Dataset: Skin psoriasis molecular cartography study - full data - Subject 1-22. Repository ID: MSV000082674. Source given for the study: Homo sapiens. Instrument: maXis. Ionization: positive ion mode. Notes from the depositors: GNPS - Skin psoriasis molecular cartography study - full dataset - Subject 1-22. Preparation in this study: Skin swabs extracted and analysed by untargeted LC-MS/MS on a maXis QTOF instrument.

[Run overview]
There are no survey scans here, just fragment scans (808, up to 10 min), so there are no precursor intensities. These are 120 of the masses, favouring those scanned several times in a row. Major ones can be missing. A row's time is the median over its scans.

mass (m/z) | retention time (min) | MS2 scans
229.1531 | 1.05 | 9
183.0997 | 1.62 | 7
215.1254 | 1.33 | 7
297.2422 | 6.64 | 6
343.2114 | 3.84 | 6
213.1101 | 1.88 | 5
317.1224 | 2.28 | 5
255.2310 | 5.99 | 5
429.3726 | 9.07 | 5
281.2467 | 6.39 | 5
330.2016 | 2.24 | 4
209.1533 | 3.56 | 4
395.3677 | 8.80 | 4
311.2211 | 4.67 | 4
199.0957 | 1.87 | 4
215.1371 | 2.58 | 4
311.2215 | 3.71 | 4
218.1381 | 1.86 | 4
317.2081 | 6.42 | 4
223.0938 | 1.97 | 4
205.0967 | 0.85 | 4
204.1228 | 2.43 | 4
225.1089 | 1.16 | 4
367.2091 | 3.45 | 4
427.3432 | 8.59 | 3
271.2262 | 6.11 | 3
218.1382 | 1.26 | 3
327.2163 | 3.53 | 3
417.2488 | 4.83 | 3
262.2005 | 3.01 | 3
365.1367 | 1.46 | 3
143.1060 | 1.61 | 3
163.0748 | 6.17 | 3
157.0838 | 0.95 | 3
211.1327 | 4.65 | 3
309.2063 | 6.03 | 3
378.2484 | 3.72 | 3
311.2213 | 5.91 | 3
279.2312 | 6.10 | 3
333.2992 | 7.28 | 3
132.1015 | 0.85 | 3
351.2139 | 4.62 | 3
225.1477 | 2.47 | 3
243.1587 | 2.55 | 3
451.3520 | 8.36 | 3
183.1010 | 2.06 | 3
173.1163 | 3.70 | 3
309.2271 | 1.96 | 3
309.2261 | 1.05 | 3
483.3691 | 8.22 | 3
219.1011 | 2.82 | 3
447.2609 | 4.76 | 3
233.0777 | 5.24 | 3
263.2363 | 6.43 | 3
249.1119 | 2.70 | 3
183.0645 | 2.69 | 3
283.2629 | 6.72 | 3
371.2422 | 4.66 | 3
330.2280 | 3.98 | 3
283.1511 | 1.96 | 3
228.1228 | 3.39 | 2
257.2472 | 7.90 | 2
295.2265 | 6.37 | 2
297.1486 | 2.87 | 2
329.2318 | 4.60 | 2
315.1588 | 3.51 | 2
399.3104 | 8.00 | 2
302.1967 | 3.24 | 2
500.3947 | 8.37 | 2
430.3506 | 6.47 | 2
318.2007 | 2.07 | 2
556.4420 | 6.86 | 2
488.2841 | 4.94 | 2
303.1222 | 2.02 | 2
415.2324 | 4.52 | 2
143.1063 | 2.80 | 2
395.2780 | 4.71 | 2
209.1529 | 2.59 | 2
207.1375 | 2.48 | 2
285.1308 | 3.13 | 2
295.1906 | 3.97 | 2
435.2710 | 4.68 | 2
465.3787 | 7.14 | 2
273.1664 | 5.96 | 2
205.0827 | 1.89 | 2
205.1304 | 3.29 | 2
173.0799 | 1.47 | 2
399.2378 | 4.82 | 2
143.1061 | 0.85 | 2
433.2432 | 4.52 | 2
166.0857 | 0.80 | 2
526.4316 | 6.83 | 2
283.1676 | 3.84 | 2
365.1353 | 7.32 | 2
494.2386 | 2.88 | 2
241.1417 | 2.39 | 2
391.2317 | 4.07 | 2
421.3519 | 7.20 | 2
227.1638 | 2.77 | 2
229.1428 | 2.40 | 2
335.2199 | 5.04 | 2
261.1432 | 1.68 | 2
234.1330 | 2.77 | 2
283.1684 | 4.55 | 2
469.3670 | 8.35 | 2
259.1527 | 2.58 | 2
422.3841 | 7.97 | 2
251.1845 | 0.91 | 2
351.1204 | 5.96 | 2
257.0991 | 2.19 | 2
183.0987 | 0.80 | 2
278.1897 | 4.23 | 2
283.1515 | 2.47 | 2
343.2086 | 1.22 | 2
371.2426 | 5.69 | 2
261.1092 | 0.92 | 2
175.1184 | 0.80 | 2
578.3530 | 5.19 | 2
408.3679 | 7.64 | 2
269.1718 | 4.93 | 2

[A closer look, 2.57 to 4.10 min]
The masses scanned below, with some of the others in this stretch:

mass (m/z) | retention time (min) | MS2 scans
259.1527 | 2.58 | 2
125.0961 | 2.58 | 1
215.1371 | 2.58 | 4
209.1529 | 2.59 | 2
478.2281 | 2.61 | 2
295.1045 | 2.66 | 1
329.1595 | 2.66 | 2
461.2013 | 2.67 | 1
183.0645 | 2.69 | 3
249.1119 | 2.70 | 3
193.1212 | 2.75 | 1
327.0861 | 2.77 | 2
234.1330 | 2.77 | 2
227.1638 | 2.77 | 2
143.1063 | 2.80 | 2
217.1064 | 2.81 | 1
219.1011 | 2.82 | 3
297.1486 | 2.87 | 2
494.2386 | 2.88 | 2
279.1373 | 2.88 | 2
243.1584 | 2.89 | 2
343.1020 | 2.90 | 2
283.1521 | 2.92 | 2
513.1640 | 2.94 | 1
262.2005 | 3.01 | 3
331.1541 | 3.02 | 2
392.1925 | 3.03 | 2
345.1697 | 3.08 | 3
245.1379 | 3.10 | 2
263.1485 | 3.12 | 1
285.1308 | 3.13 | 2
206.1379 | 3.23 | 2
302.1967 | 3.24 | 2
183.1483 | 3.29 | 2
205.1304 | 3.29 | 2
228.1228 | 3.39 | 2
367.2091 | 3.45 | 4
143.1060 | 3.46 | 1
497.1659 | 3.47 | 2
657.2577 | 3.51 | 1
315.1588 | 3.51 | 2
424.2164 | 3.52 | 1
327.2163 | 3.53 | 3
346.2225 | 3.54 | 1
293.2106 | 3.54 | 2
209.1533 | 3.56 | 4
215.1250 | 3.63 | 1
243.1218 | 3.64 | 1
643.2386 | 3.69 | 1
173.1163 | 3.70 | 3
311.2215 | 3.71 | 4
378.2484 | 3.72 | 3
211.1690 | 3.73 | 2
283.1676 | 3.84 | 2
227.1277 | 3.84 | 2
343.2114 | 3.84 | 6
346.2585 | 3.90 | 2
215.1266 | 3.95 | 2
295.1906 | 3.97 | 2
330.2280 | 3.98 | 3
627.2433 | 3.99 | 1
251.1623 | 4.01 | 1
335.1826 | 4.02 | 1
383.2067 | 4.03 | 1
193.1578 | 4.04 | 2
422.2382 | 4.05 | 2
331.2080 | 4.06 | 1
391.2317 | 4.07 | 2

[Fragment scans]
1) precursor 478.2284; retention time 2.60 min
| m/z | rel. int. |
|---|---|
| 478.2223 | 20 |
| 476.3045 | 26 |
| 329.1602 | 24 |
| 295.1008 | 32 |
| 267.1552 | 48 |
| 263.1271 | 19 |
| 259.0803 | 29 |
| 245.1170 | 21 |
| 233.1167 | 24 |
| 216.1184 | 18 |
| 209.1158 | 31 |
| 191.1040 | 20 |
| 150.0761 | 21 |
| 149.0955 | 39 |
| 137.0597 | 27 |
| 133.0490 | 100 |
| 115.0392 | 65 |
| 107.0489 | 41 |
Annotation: Ion formula C21H36NO11+; adduct and structure open. Estimated probability 0.92. Class: Fatty Acyls.
Peak formulas, by exact mass:
  478.2223 = C21H36NO11+ (precursor)
  329.1602 = C16H25O7+ (C5H11NO4 lost)
  295.1008 = C11H19O9+ (C10H17NO2 lost)
  259.0803 = C11H15O7+
  245.1170 = C15H17O3+
  233.1167 = C14H17O3+
  209.1158 = C12H17O3+
  150.0761 = C5H12NO4+
  149.0955 = C10H13O+
  137.0597 = C8H9O2+
  133.0490 = C5H9O4+
  115.0392 = C5H7O3+
  107.0489 = C7H7O+

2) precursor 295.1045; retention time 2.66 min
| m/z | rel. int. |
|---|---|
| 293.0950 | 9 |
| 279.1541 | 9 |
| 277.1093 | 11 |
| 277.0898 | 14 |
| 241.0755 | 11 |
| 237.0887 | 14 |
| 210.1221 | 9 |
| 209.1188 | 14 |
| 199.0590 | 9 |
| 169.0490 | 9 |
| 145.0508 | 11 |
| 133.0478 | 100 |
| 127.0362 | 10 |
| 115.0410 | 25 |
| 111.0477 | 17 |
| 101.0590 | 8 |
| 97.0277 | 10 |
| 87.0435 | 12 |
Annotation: Ion formula probably C11H19O9+. A better scan would help confirm this. Some main peaks are unassigned, so the spectrum may be mixed.

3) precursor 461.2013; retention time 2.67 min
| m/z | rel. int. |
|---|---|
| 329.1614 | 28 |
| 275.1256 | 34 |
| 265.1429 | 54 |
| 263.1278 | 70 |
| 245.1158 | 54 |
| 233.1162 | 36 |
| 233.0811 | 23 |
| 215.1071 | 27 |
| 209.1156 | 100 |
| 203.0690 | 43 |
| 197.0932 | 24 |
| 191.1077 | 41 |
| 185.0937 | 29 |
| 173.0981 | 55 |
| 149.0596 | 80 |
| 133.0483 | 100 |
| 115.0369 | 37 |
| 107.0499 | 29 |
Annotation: [M+H]+ of C21H32O11; probably CC(CCc1ccc(O)cc1)OC1OC(COC2OCC(O)(CO)C2O)C(O)C(O)C1O or a near isomer. Estimated probability 0.81. Class: Fatty Acyls.
Peak formulas, by exact mass:
  265.1429 = C15H21O4+ (C6H12O7 lost)
  263.1278 = C15H19O4+ (C6H14O7 lost)
  245.1158 = C15H17O3+
  233.1162 = C14H17O3+
  233.0811 = C13H13O4+
  215.1071 = C14H15O2+
  209.1156 = C12H17O3+
  203.0690 = C12H11O3+
  149.0596 = C9H9O2+
  133.0483 = C5H9O4+
  107.0499 = C7H7O+
Chance of each structure for C21H32O11 [M+H]+:
  0.10 CC(CCc1ccc(O)cc1)OC1OC(COC2OCC(O)(CO)C2O)C(O)C(O)C1O
  0.90 not listed

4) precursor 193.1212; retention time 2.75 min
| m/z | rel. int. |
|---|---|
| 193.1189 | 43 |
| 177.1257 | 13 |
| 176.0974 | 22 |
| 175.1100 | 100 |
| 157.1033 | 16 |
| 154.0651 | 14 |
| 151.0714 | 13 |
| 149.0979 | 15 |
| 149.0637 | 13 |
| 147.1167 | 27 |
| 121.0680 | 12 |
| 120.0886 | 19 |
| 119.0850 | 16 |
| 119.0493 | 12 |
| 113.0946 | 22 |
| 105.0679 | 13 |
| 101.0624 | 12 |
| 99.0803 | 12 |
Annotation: Ion formula probably C12H17O2+. Estimated probability 0.84.
Peak formulas, by exact mass:
  175.1100 = C12H15O+ (H2O lost)
  147.1167 = C11H15+ (CH2O2 lost)
  119.0850 = C9H11+ (C3H6O2 lost)
  119.0493 = C8H7O+ (C4H10O lost)
  113.0946 = C7H13O+ (C5H4O lost)
  99.0803 = C6H11O+ (C6H6O lost)
Chance of each structure for C12H16O2 [M+H]+:
  0.35 Senkyunolide A, CCCCC1OC(=O)C2=C1CCC=C2
  0.65 not listed

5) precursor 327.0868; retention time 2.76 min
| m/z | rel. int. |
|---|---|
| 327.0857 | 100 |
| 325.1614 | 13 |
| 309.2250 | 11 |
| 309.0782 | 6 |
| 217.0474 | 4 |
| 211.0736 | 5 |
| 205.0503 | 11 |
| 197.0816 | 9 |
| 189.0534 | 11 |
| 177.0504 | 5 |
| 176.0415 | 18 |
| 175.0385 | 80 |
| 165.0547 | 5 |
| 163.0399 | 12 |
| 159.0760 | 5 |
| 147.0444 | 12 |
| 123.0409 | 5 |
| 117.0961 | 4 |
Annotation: Ion formula C18H15O6+; adduct and structure open. Estimated probability 0.94.
Peak formulas, by exact mass:
  327.0857 = C18H15O6+ (precursor)
  217.0474 = C12H9O4+ (C6H6O2 lost)
  211.0736 = C14H11O2+ (C4H4O4 lost)
  205.0503 = C11H9O4+ (C7H6O2 lost)
  189.0534 = C11H9O3+ (C7H6O3 lost)
  175.0385 = C10H7O3+ (C8H8O3 lost)
  165.0547 = C9H9O3+ (C9H6O3 lost)
  147.0444 = C9H7O2+ (C9H8O4 lost)

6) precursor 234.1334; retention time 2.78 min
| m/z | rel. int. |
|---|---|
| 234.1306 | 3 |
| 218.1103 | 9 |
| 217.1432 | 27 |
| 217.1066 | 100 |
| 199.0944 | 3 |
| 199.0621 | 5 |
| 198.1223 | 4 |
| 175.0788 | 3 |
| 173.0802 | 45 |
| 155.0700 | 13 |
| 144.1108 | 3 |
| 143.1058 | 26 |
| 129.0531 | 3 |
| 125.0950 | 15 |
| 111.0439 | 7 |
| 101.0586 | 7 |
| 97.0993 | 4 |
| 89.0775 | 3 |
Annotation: Ion formula C10H20NO5+; adduct and structure open. Estimated probability 1.00.
Peak formulas, by exact mass:
  234.1306 = C10H20NO5+ (precursor)
  217.1066 = C10H17O5+ (NH3 lost)
  173.0802 = C8H13O4+ (C2H7NO lost)
  155.0700 = C8H11O3+
  143.1058 = C8H15O2+ (C2H5NO3 lost)
  125.0950 = C8H13O+ (C2H7NO4 lost)
  111.0439 = C6H7O2+
  101.0586 = C5H9O2+ (C5H11NO3 lost)

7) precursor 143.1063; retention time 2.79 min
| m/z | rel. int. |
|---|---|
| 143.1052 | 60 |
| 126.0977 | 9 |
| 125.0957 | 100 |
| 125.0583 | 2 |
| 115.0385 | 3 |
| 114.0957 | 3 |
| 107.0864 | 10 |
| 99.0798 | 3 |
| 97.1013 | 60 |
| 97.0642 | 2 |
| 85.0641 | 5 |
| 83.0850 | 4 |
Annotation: Ion formula C8H15O2+; adduct and structure open. Estimated probability 1.00. Class: Lactones.
Peak formulas, by exact mass:
  143.1052 = C8H15O2+ (precursor)
  125.0957 = C8H13O+ (H2O lost)
  107.0864 = C8H11+ (2 H2O lost)
  97.1013 = C7H13+ (CH2O2 lost)
  85.0641 = C5H9O+ (C3H6O lost)
  83.0850 = C6H11+ (C2H4O2 lost)

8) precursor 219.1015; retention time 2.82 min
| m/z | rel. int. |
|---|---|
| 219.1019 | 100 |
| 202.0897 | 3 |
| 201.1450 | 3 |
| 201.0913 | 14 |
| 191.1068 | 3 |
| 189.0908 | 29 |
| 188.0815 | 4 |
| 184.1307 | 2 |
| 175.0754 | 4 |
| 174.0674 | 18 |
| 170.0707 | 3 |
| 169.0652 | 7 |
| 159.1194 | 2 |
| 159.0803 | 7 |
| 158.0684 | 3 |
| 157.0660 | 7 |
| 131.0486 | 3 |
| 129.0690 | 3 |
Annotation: Ion formula C13H15O3+; adduct and structure open. Estimated probability 1.00.
Peak formulas, by exact mass:
  219.1019 = C13H15O3+ (precursor)
  201.0913 = C13H13O2+ (H2O lost)
  191.1068 = C12H15O2+ (CO lost)
  189.0908 = C12H13O2+ (CH2O lost)
  188.0815 = C12H12O2+•
  175.0754 = C11H11O2+ (C2H4O lost)
  174.0674 = C11H10O2+•
  169.0652 = C12H9O+
  159.0803 = C11H11O+ (C2H4O2 lost)
  131.0486 = C9H7O+ (C4H8O2 lost)
  129.0690 = C10H9+ (C3H6O3 lost)

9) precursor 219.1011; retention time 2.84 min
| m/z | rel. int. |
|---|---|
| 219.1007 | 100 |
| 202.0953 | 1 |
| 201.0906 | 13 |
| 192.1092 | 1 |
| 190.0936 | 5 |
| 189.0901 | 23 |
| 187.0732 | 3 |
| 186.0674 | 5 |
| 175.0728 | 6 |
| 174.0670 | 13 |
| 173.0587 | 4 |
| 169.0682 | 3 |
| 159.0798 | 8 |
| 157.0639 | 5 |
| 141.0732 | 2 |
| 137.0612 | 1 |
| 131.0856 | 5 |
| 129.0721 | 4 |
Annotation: Ion formula C13H15O3+; adduct and structure open. Estimated probability 1.00.
Peak formulas, by exact mass:
  219.1007 = C13H15O3+ (precursor)
  201.0906 = C13H13O2+ (H2O lost)
  189.0901 = C12H13O2+ (CH2O lost)
  186.0674 = C12H10O2+•
  174.0670 = C11H10O2+•
  173.0587 = C11H9O2+ (C2H6O lost)
  159.0798 = C11H11O+ (C2H4O2 lost)
  157.0639 = C11H9O+ (C2H6O2 lost)
  131.0856 = C10H11+ (C3H4O3 lost)

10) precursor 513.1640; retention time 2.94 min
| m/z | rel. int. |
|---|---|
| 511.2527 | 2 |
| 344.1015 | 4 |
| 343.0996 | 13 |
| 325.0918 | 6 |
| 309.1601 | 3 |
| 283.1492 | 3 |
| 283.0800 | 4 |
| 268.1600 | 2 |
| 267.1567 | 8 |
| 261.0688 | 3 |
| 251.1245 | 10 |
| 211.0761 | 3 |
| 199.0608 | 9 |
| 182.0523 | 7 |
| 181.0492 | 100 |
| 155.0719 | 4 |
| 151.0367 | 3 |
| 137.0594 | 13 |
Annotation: Ion C23H29O13+, likely [M+H]+ of C23H28O13; structure open. Estimated probability 0.89. Class: Tannins.
Peak formulas, by exact mass:
  343.0996 = C15H19O9+ (C8H10O4 lost)
  325.0918 = C15H17O8+ (C8H12O5 lost)
  283.0800 = C13H15O7+
  267.1567 = C15H23O4+
  199.0608 = C9H11O5+
  181.0492 = C9H9O4+
  137.0594 = C8H9O2+

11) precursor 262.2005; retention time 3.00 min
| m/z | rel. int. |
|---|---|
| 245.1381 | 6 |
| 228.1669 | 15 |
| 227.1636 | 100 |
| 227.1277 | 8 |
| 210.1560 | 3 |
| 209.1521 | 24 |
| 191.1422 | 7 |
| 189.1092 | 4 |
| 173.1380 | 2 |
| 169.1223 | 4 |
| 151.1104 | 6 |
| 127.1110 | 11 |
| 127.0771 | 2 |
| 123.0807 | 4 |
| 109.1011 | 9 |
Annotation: Ion C13H28NO4+, likely [M+NH4]+ of C13H24O4; structure open. Estimated probability 0.99.
Peak formulas, by exact mass:
  227.1636 = C13H23O3+ (H2O + NH3 lost)
  209.1521 = C13H21O2+ (2 H2O + NH3 lost)
  191.1422 = C13H19O+
  169.1223 = C10H17O2+
  151.1104 = C10H15O+
  127.1110 = C8H15O+ (C5H13NO3 lost)
  123.0807 = C8H11O+
  109.1011 = C8H13+

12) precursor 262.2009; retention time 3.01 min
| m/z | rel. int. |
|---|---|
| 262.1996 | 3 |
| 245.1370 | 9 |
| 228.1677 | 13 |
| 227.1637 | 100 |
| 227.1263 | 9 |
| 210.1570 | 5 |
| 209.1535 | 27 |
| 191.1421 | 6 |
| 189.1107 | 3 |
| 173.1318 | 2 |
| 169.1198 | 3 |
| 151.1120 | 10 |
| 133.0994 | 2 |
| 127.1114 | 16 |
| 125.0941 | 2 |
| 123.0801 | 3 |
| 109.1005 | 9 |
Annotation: Ion C13H28NO4+, likely [M+NH4]+ of C13H24O4; structure open. Estimated probability 0.99.
Peak formulas, by exact mass:
  262.1996 = C13H28NO4+ (precursor)
  227.1637 = C13H23O3+ (H2O + NH3 lost)
  209.1535 = C13H21O2+ (2 H2O + NH3 lost)
  191.1421 = C13H19O+
  151.1120 = C10H15O+
  127.1114 = C8H15O+ (C5H13NO3 lost)
  109.1005 = C8H13+

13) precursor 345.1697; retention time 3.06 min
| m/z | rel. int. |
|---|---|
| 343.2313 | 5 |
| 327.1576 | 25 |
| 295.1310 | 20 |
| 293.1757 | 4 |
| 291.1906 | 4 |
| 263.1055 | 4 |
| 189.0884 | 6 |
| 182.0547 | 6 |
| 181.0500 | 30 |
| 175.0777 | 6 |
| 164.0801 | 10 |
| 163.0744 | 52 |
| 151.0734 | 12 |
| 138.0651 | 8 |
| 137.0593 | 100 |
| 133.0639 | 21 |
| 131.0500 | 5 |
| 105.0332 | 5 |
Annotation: Ion formula C20H25O5+; adduct and structure open. Estimated probability 1.00.
Peak formulas, by exact mass:
  327.1576 = C20H23O4+ (H2O lost)
  295.1310 = C19H19O3+
  181.0500 = C9H9O4+ (C11H16O lost)
  163.0744 = C10H11O2+ (C10H14O3 lost)
  137.0593 = C8H9O2+
  133.0639 = C9H9O+
  131.0500 = C9H7O+
  105.0332 = C7H5O+

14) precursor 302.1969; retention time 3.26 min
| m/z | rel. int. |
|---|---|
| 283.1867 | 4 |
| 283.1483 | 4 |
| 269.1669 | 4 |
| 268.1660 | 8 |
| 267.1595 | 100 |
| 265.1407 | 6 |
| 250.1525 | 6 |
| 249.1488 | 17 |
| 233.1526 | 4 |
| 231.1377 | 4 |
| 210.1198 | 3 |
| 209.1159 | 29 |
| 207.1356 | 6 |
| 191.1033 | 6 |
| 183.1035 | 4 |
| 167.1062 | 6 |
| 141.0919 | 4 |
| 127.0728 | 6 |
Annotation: Ion C15H28NO5+, likely [M+NH4]+ of C15H24O5; structure open. Estimated probability 0.96.
Peak formulas, by exact mass:
  267.1595 = C15H23O4+ (H2O + NH3 lost)
  249.1488 = C15H21O3+ (2 H2O + NH3 lost)
  231.1377 = C15H19O2+
  209.1159 = C12H17O3+
  167.1062 = C10H15O2+ (C5H13NO3 lost)

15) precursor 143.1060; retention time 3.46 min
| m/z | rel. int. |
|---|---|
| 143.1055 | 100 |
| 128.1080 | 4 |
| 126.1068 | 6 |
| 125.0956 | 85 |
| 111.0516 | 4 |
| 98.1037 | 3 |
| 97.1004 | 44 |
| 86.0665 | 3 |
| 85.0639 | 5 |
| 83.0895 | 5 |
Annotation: Ion C8H15O2+, likely [M+H]+ of C8H14O2; structure open. Estimated probability 0.96.
Peak formulas, by exact mass:
  143.1055 = C8H15O2+ (precursor)
  125.0956 = C8H13O+ (H2O lost)
  97.1004 = C7H13+ (CH2O2 lost)
  85.0639 = C5H9O+ (C3H6O lost)
Chance of each structure for C8H14O2 [M+H]+:
  0.21 CCCC1CCCC(=O)O1
  0.12 gamma-Octanolactone, CCCCC1CCC(=O)O1
  0.67 not listed

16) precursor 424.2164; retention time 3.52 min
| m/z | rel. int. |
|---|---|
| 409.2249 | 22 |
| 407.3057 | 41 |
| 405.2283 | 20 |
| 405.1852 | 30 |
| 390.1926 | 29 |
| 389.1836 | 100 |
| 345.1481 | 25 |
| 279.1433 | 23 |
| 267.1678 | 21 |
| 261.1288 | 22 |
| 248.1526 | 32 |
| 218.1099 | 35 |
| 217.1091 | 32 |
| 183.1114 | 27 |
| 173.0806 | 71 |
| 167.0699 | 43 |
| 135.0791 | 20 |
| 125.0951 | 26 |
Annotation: Formula: undetermined. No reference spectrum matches.

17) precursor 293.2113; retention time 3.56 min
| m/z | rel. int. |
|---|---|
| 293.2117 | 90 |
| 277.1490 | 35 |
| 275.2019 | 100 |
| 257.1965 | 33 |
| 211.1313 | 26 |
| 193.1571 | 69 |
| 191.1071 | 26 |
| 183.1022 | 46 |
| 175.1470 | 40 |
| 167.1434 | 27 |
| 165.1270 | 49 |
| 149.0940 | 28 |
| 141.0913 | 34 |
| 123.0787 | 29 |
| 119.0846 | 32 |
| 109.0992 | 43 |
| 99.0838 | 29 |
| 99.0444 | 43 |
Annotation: Ion formula C18H29O3+; adduct and structure open. Estimated probability 0.99.
Peak formulas, by exact mass:
  293.2117 = C18H29O3+ (precursor)
  275.2019 = C18H27O2+ (H2O lost)
  211.1313 = C12H19O3+ (C6H10 lost)
  193.1571 = C13H21O+ (C5H8O2 lost)
  191.1071 = C12H15O2+ (C6H14O lost)
  183.1022 = C10H15O3+ (C8H14 lost)
  175.1470 = C13H19+ (C5H10O3 lost)
  167.1434 = C11H19O+ (C7H10O2 lost)
  165.1270 = C11H17O+ (C7H12O2 lost)
  141.0913 = C8H13O2+ (C10H16O lost)
  119.0846 = C9H11+ (C9H18O3 lost)
  99.0444 = C5H7O2+ (C13H22O lost)

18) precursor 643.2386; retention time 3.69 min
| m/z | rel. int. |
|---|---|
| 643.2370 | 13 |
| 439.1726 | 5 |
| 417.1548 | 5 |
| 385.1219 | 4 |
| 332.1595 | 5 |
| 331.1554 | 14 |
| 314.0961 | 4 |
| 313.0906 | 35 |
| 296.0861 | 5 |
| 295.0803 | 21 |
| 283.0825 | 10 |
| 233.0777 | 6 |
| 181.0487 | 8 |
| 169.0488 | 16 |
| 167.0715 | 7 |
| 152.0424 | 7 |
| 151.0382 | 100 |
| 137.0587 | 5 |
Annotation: Ion formula probably C33H39O13+. Estimated probability 0.70. Class: Tannins.
Peak formulas, by exact mass:
  643.2370 = C33H39O13+ (precursor)
  439.1726 = C25H27O7+
  417.1548 = C22H25O8+
  331.1554 = C19H23O5+
  313.0906 = C14H17O8+
  295.0803 = C14H15O7+
  283.0825 = C13H15O7+
  181.0487 = C9H9O4+
  169.0488 = C8H9O4+
  151.0382 = C8H7O3+
  137.0587 = C8H9O2+

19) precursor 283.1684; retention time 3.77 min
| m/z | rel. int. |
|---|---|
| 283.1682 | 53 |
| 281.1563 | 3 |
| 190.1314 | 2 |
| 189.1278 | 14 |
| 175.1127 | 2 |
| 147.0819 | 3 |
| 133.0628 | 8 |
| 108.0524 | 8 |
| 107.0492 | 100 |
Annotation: Ion formula C19H23O2+; adduct and structure open. Estimated probability 1.00.
Peak formulas, by exact mass:
  283.1682 = C19H23O2+ (precursor)
  189.1278 = C13H17O+ (C6H6O lost)
  107.0492 = C7H7O+ (C12H16O lost)
Chance of each structure for C19H24O3 [M+H-H2O]+:
  0.10 Centrolobol, Oc1ccc(CCCCC(O)CCc2ccc(O)cc2)cc1
  0.90 not listed

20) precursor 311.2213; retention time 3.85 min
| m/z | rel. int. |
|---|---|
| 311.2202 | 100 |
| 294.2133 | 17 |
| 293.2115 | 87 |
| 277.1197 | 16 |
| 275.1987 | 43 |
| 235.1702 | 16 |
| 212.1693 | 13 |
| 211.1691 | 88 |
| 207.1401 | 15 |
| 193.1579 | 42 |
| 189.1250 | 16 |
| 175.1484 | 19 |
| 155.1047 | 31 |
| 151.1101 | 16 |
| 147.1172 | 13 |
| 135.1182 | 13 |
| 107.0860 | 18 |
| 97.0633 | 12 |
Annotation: Ion formula C18H31O4+; adduct and structure open. Estimated probability 0.99.
Peak formulas, by exact mass:
  311.2202 = C18H31O4+ (precursor)
  293.2115 = C18H29O3+ (H2O lost)
  275.1987 = C18H27O2+ (2 H2O lost)
  235.1702 = C15H23O2+ (C3H8O2 lost)
  211.1691 = C13H23O2+ (C5H8O2 lost)
  193.1579 = C13H21O+ (C5H10O3 lost)
  175.1484 = C13H19+ (C5H12O4 lost)
  151.1101 = C10H15O+ (C8H16O3 lost)
  147.1172 = C11H15+ (C7H16O4 lost)
  107.0860 = C8H11+
  97.0633 = C6H9O+

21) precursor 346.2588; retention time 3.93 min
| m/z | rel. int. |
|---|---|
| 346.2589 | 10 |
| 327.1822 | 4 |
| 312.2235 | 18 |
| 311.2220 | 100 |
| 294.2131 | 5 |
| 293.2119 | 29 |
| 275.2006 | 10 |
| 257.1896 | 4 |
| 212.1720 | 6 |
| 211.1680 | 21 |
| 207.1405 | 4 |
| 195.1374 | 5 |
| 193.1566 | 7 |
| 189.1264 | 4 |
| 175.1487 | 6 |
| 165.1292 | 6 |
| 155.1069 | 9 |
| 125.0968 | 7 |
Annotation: Ion C18H36NO5+, likely [M+NH4]+ of C18H32O5; structure open. Estimated probability 0.97.
Peak formulas, by exact mass:
  346.2589 = C18H36NO5+ (precursor)
  311.2220 = C18H31O4+ (H2O + NH3 lost)
  293.2119 = C18H29O3+ (2 H2O + NH3 lost)
  275.2006 = C18H27O2+
  257.1896 = C18H25O+
  211.1680 = C13H23O2+ (C5H13NO3 lost)
  189.1264 = C13H17O+
  175.1487 = C13H19+
  155.1069 = C9H15O2+ (C9H21NO3 lost)
  125.0968 = C8H13O+

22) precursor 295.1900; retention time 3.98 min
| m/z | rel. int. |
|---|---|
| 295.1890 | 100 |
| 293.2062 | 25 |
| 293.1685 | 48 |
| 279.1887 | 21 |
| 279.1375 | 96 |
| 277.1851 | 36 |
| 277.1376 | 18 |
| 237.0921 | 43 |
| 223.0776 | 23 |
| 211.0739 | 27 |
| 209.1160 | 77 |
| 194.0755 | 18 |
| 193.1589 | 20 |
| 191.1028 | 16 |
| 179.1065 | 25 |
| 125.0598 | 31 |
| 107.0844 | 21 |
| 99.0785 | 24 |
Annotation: Ion formula probably C17H27O4+. Some main peaks are unassigned, so the spectrum may be mixed.

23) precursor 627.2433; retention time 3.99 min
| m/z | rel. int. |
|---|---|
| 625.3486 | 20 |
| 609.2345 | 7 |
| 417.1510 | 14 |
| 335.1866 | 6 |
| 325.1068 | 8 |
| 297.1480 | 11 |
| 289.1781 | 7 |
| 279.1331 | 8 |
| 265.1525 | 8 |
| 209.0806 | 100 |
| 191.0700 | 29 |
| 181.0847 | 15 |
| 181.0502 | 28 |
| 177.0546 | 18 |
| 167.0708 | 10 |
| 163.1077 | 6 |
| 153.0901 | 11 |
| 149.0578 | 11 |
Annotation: Ion formula probably C33H39O12+. Estimated probability 0.58.
Peak formulas, by exact mass:
  609.2345 = C33H37O11+ (H2O lost)
  417.1510 = C22H25O8+
  335.1866 = C19H27O5+
  325.1068 = C19H17O5+
  297.1480 = C19H21O3+
  289.1781 = C18H25O3+
  209.0806 = C11H13O4+
  191.0700 = C11H11O3+
  181.0847 = C10H13O3+
  181.0502 = C9H9O4+
  177.0546 = C10H9O3+
  167.0708 = C9H11O3+
  153.0901 = C9H13O2+

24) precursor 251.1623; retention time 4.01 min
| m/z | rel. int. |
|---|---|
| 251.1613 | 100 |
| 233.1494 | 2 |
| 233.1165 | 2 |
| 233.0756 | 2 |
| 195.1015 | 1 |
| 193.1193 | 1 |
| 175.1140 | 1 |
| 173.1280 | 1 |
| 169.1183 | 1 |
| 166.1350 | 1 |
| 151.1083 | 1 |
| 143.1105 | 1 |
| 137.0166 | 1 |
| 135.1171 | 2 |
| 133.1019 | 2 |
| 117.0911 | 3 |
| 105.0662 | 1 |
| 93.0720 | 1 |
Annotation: Formula: undetermined. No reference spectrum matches.

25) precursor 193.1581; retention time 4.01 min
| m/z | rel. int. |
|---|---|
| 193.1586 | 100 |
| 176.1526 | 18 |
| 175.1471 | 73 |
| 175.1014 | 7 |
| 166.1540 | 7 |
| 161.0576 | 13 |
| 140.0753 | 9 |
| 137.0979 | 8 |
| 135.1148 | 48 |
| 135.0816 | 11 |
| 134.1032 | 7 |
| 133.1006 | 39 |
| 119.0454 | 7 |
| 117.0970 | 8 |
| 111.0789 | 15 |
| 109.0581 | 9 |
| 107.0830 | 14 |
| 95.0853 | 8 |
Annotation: Ion formula C13H21O+; adduct and structure open.

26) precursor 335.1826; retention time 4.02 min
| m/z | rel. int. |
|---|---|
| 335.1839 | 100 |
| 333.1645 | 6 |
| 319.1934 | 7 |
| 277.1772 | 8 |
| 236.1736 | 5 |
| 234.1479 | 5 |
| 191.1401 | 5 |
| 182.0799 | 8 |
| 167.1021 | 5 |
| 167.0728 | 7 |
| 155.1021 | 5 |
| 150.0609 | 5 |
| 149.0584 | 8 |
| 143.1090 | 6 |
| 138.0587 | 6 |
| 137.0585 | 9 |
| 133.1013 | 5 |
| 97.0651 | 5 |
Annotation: Ion formula probably C17H28NaO5+. This ion alone may not settle the call.

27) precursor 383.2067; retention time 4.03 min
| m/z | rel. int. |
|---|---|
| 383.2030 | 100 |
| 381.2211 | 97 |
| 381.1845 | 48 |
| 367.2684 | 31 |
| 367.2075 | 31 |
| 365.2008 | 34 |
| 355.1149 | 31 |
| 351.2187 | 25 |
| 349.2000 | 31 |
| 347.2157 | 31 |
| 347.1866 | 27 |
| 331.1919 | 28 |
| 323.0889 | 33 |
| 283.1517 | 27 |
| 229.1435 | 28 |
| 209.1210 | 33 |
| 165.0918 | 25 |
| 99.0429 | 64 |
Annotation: Mass differences fit 2 H2O to 347.1866. Low-mass fragments fit 165.0918 C10H13O2+. Formula: undetermined. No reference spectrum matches.

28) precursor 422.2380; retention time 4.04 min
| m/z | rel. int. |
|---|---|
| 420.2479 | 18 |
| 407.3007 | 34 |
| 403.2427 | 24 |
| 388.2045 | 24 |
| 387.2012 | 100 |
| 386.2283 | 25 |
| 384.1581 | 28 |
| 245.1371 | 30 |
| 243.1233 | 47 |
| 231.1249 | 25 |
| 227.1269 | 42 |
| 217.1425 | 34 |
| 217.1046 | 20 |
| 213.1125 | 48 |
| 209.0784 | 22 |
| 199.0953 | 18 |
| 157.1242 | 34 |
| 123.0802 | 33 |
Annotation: Ion formula probably C19H36NO9+. This ion alone may not settle the call. Estimated probability 0.72.
Peak formulas, by exact mass:
  387.2012 = C19H31O8+ (H2O + NH3 lost)
  245.1371 = C12H21O5+ (C7H15NO4 lost)
  243.1233 = C12H19O5+ (C7H17NO4 lost)
  231.1249 = C14H17NO2+•
  227.1269 = C12H19O4+ (C7H17NO5 lost)
  217.1425 = C11H21O4+
  213.1125 = C11H17O4+
  199.0953 = C10H15O4+
  123.0802 = C8H11O+

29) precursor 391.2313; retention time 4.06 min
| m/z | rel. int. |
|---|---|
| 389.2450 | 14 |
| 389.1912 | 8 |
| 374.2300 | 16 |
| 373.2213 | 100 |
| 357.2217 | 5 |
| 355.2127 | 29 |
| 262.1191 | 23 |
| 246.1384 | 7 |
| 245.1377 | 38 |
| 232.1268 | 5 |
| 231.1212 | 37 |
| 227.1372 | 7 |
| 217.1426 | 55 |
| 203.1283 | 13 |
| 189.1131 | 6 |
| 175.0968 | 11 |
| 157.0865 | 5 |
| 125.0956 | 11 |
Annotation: Ion formula probably C19H35O8+.
Peak formulas, by exact mass:
  373.2213 = C19H33O7+ (H2O lost)
  355.2127 = C19H31O6+ (2 H2O lost)
  245.1377 = C12H21O5+ (C7H14O3 lost)
  231.1212 = C11H19O5+ (C8H16O3 lost)
  217.1426 = C11H21O4+ (C8H14O4 lost)
  203.1283 = C10H19O4+ (C9H16O4 lost)
  189.1131 = C9H17O4+
  175.0968 = C8H15O4+
  157.0865 = C8H13O3+
  125.0956 = C8H13O+

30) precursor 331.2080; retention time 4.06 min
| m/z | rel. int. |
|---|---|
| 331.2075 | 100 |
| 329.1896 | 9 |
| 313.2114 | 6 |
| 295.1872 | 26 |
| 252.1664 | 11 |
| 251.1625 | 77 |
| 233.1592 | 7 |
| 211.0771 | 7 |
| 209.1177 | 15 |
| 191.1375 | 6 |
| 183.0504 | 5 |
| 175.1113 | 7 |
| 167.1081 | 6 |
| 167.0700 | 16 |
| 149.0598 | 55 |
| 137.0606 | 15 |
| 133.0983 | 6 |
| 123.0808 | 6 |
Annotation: Mass differences fit 2 H2O to 295.1872. Low-mass fragments fit 123.0808 C8H11O+. Formula: undetermined. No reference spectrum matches.

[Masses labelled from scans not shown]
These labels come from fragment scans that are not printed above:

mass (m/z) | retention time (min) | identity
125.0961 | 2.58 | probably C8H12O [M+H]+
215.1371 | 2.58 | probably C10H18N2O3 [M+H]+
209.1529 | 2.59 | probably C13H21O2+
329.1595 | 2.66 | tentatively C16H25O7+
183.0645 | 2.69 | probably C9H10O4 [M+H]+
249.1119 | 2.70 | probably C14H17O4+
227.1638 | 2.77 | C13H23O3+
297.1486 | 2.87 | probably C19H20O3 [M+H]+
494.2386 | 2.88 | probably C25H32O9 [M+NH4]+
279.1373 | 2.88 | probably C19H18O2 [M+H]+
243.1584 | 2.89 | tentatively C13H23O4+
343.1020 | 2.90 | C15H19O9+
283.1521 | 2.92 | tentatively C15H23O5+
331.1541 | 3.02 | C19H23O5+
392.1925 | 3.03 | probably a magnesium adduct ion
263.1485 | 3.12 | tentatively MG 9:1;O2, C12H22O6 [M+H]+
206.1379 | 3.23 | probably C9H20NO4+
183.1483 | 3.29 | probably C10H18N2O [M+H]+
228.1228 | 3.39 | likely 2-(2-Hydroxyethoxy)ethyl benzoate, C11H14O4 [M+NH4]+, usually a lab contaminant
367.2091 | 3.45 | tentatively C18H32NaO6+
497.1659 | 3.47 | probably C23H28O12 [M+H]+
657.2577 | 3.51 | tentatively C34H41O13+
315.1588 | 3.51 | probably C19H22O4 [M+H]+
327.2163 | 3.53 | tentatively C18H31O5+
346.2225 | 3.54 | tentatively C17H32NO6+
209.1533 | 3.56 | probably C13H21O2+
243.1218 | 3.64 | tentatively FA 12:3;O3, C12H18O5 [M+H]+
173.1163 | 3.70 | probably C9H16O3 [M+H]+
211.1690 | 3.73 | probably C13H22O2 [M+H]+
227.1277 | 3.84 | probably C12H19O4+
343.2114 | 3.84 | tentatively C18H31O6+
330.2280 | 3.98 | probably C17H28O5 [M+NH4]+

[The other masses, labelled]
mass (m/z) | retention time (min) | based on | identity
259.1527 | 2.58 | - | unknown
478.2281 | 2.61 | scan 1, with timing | probably [M+NH4]+ of the molecule that gives 461.2013 (C21H32O11)
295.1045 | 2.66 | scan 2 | tentatively C11H19O9+ (the spectrum may be mixed)
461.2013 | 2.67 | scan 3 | likely CC(CCc1ccc(O)cc1)OC1OC(COC2OCC(O)(CO)C2O)C(O)C(O)C1O or an isomer, C21H32O11 [M+H]+
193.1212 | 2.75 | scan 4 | tentatively C12H17O2+
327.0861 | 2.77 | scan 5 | C18H15O6+
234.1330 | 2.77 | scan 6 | C10H20NO5+
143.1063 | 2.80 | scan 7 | C8H15O2+
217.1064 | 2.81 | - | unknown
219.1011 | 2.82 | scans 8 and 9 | C13H15O3+
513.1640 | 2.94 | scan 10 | probably C23H28O13 [M+H]+
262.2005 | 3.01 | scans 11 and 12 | probably C13H24O4 [M+NH4]+
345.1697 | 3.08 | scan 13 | C20H25O5+
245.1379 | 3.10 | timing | probably [M+H-H2O]+ of the molecule that gives 263.1485 (tentatively MG 9:1;O2)
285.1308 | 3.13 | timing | probably [M+Na]+ of the molecule that gives 263.1485 (tentatively MG 9:1;O2)
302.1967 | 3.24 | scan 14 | probably C15H24O5 [M+NH4]+
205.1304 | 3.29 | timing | probably [M+Na]+ of the molecule that gives 183.1483 (C10H18N2O)
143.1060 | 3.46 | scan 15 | probably C8H14O2 [M+H]+
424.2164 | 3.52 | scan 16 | unknown
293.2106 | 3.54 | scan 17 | C18H29O3+
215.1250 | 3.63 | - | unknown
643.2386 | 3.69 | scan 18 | tentatively C33H39O13+
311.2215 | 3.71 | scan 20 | C18H31O4+
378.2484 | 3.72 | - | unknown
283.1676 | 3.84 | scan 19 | C19H23O2+
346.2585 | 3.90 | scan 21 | probably C18H32O5 [M+NH4]+
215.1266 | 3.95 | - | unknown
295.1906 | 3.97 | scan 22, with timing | probably [M+H-H2O]+ of the molecule that gives 330.2280 (C17H28O5)
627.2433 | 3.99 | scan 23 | tentatively C33H39O12+
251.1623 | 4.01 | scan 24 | unknown
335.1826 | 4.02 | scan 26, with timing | probably [M+Na]+ of the molecule that gives 330.2280 (C17H28O5)
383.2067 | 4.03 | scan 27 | unknown
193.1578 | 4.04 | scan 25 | probably C13H21O+
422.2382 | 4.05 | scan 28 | tentatively C19H36NO9+
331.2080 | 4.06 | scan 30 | unknown
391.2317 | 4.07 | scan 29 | tentatively C19H35O8+

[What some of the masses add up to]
- At 2.67 min, 2 masses probably come from one molecule, likely CC(CCc1ccc(O)cc1)OC1OC(COC2OCC(O)(CO)C2O)C(O)C(O)C1O or an isomer (C21H32O11): 461.2013 [M+H]+ and 478.2281 [M+NH4]+.
- At 3.12 min, 3 masses probably come from one molecule, tentatively MG 9:1;O2 (C12H22O6): 263.1485 [M+H]+, 285.1308 [M+Na]+ and 245.1379 [M+H-H2O]+.
- At 3.29 min, 2 masses probably come from one molecule, C10H18N2O: 183.1483 [M+H]+ and 205.1304 [M+Na]+.
- At 3.98 min, 3 masses probably come from one molecule, C17H28O5: 330.2280 [M+NH4]+, 335.1826 [M+Na]+ and 295.1906 [M+H-H2O]+.